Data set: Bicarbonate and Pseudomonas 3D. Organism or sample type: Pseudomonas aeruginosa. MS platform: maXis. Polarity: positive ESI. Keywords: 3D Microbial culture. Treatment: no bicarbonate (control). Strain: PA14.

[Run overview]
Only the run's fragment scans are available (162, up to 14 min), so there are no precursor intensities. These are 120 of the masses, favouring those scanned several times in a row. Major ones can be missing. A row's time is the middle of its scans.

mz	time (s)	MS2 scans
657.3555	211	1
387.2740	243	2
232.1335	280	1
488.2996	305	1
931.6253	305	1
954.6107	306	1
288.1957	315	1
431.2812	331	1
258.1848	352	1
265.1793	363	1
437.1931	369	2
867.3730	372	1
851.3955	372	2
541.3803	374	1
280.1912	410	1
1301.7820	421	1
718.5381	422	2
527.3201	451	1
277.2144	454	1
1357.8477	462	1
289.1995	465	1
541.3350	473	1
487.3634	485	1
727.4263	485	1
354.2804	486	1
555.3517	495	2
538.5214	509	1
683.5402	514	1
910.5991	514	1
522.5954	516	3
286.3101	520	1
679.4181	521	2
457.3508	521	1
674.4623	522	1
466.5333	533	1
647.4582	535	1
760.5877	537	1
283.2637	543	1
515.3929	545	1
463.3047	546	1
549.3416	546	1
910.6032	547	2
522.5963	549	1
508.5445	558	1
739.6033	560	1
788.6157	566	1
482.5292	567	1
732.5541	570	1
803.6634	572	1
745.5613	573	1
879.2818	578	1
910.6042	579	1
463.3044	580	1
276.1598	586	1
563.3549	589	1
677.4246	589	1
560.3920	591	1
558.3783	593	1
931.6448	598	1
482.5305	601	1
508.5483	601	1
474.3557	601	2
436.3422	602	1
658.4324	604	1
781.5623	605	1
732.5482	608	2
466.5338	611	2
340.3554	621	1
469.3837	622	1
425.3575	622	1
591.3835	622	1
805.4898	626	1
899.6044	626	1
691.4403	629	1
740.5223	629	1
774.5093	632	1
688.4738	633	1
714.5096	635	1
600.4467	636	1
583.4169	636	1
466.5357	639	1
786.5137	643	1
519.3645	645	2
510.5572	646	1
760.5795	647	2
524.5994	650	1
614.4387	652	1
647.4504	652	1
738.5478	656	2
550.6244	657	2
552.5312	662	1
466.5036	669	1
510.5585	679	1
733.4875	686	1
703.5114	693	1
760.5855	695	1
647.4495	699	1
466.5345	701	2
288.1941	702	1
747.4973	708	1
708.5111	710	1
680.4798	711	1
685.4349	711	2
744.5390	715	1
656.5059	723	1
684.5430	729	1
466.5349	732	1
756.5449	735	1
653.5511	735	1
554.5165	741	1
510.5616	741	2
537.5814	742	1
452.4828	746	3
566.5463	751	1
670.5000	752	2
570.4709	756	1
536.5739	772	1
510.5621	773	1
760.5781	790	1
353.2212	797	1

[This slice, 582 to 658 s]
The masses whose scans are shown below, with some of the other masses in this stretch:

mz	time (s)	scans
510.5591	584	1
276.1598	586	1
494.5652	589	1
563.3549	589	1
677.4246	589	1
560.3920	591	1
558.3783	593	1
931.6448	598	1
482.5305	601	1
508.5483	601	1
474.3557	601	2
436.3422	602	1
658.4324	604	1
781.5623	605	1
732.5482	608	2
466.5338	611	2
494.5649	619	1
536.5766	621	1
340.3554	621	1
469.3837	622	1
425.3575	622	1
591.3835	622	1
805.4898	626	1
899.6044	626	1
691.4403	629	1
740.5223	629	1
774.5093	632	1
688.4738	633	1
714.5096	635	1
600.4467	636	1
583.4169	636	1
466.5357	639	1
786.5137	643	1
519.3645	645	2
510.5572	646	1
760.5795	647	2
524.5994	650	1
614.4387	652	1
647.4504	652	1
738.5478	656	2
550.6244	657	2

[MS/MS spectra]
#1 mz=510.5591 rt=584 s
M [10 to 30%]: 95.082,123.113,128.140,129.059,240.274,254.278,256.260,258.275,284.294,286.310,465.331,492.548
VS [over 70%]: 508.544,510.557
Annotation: Tentative composition C34H72NO+. This scan alone may not settle the call.

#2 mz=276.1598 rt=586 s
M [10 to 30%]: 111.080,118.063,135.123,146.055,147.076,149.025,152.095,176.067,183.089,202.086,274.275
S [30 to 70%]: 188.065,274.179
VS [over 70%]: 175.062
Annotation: Likely formula C16H21NO3 ([M+H]+, ion C16H22NO3+). Much of the strong signal is not assigned to this ion.

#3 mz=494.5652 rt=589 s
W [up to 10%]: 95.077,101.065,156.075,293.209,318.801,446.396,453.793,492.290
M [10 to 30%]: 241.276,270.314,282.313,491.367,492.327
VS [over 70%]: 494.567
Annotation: Tentative composition C34H72N+.

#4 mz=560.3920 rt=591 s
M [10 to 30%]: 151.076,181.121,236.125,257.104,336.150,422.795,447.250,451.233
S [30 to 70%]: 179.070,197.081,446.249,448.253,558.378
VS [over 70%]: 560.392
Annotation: Tentative composition C31H55NNaO6+. This scan alone may not settle the call. Estimated probability 0.73.
Peak formulas, by exact mass: m/z 151.076 C9H11O2+; m/z 179.070 C10H11O3+; m/z 181.121 C11H17O2+; m/z 197.081 C10H13O4+; m/z 236.125 C11H19NNaO3+; m/z 446.249 C23H37NNaO6+; m/z 560.392 precursor

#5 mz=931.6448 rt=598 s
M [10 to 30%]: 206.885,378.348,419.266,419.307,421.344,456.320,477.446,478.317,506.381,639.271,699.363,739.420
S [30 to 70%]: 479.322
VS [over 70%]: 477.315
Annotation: Tentative composition C52H92NaO12+. Another ion of the same compound would help confirm this. Estimated probability 0.53.
Peak formulas, by exact mass: m/z 419.266 C21H39O8+; m/z 479.322 C24H47O9+

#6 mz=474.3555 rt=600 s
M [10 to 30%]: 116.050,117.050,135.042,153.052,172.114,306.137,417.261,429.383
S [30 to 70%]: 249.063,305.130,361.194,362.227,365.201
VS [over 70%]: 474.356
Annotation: Tentative composition C29H48NO4+. This scan alone may not settle the call. Much of the strong signal is not assigned to this ion.

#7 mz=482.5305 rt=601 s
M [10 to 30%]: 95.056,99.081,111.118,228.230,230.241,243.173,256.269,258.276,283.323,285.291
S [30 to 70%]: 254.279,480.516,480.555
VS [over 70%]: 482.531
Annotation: Composition C32H68NO+; not identified further. This scan alone may not settle the call. Much of the strong signal is not assigned to this ion.

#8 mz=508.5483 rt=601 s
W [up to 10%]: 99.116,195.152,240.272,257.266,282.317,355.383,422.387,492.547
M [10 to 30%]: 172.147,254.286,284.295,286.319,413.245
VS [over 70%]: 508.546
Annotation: Tentative composition C34H70NO+. This scan alone may not settle the call.

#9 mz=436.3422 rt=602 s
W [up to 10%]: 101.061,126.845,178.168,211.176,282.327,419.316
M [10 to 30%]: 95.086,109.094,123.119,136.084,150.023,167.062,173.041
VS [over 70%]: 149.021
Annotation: Tentative composition C26H46NO4+. Much of the strong signal is not assigned to this ion.

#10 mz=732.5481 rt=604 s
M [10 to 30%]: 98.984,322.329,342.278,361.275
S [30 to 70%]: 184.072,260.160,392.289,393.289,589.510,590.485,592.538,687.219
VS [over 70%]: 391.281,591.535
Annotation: Tentative composition C40H79NO8P+. This scan alone may not settle the call. Estimated probability 0.82.
Peak formulas, by exact mass: m/z 98.984 H4O4P+; m/z 184.072 C5H15NO4P+; m/z 342.278 C23H36NO+; m/z 391.281 C24H39O4+; m/z 392.289 C20H43NO4P+; m/z 590.485 C33H69NO5P+; m/z 591.535 C38H71O4+; m/z 592.538 C34H75NO4P+

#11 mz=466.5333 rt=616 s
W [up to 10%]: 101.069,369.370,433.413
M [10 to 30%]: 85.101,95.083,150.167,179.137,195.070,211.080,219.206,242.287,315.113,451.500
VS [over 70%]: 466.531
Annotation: Tentative composition C32H68N+. This scan alone may not settle the call.

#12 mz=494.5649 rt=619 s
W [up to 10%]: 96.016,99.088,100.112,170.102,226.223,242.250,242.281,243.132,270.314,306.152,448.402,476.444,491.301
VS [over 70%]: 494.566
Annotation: Tentative composition C34H72N+.

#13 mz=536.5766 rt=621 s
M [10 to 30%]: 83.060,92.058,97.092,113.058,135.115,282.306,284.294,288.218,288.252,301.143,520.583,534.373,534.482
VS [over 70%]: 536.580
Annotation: Tentative composition C36H74NO+. This scan alone may not settle the call. Much of the strong signal is not assigned to this ion.

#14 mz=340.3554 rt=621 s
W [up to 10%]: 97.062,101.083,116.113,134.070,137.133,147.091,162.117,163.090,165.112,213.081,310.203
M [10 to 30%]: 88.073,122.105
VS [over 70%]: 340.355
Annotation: Tentative composition C22H46NO+. This scan alone may not settle the call.

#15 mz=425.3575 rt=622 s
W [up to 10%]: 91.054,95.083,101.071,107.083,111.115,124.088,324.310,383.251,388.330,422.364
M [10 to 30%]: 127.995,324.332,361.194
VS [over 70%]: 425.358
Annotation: By mass alone: 101.071 C4H9N2O+, 91.054 C7H7+. Often a marker: 91.054 (benzyl or tropylium); isomers are possible.

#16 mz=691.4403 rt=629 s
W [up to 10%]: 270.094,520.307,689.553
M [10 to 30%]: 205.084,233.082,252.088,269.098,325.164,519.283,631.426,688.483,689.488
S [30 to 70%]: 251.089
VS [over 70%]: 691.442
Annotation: Tentative composition C37H64NaO10+. This scan alone may not settle the call.

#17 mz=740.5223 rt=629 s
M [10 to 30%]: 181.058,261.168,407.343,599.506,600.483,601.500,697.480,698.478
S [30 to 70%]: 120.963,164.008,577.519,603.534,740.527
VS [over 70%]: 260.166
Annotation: Tentative composition C39H76NNaO8P+. This scan alone may not settle the call. Estimated probability 0.69.
Peak formulas, by exact mass: m/z 164.008 C2H8NNaO4P+; m/z 697.480 C37H71NaO8P+ (C2H5N lost); m/z 740.527 precursor

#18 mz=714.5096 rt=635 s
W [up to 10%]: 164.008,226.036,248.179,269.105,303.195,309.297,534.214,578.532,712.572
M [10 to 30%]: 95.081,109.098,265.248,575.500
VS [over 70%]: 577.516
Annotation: A weak lead: PE 32:0, C37H74NO8P, [M+Na]+. Another ion of the same compound would help confirm this. Estimated probability 0.59.
Peak formulas, by exact mass: m/z 164.008 C2H8NNaO4P+; m/z 265.248 C16H34NaO+; m/z 303.195 C19H27O3+; m/z 575.500 C35H68NaO4+; m/z 577.516 C35H70NaO4+

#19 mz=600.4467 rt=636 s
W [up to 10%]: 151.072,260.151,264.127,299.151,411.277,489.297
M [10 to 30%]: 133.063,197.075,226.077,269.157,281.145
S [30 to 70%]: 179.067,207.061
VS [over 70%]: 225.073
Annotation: Tentative composition C33H62NO8+. This scan alone may not settle the call. Much of the strong signal is not assigned to this ion.

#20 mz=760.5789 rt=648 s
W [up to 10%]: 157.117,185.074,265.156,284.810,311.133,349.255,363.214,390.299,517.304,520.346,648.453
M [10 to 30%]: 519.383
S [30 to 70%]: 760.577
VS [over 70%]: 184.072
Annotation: Likely formula C42H82NO8P ([M+H]+, ion C42H83NO8P+). This scan alone may not settle the call. Estimated probability 0.77.
Peak formulas, by exact mass: m/z 184.072 C5H15NO4P+; m/z 265.156 C12H26O4P+; m/z 349.255 C25H33O+; m/z 363.214 C21H31O5+; m/z 390.299 C24H40NO3+; m/z 519.383 C28H56O6P+; m/z 760.577 precursor

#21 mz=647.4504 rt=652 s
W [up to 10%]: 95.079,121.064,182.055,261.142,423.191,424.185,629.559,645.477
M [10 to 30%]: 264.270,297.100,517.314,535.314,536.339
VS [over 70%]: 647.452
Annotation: Tentative composition C36H64NaO8+. This spectrum alone may not be enough to confirm it.

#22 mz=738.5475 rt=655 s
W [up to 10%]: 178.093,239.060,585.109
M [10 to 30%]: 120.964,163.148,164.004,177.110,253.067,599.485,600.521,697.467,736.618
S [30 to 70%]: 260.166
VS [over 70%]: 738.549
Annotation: Composition C40H77NNaO9+; not identified further. Another ion of the same compound would help confirm this.

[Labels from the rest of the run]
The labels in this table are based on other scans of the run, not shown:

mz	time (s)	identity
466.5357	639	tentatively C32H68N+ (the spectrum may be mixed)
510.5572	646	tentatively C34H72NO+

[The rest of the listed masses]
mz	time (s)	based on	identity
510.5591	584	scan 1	tentatively C34H72NO+
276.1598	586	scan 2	probably C16H21NO3 [M+H]+ (the spectrum may be mixed)
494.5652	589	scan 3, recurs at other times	tentatively C34H72N+ (perhaps background, or a peak's tail)
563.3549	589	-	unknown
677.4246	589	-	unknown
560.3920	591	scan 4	tentatively C31H55NNaO6+
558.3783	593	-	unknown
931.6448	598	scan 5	tentatively C52H92NaO12+
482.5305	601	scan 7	probably C32H68NO+ (the spectrum may be mixed)
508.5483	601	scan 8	tentatively C34H70NO+
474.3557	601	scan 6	tentatively C29H48NO4+ (the spectrum may be mixed)
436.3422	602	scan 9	tentatively C26H46NO4+ (the spectrum may be mixed)
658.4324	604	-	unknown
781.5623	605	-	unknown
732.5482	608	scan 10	tentatively C40H79NO8P+
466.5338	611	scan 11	tentatively C32H68N+
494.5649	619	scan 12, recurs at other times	tentatively C34H72N+ (perhaps background, or a peak's tail)
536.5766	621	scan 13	tentatively C36H74NO+ (the spectrum may be mixed)
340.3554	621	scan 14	tentatively C22H46NO+
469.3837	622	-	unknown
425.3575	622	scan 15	unknown
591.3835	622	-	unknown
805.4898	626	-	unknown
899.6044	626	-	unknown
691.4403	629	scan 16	tentatively C37H64NaO10+
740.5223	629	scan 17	tentatively C39H76NNaO8P+
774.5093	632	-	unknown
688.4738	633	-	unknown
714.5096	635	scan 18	tentatively PE 32:0, C37H74NO8P [M+Na]+
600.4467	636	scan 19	tentatively C33H62NO8+ (the spectrum may be mixed)
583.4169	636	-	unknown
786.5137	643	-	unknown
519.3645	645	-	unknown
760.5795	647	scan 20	probably C42H82NO8P [M+H]+
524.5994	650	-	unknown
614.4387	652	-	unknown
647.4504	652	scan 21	tentatively C36H64NaO8+
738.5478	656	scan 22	probably C40H77NNaO9+
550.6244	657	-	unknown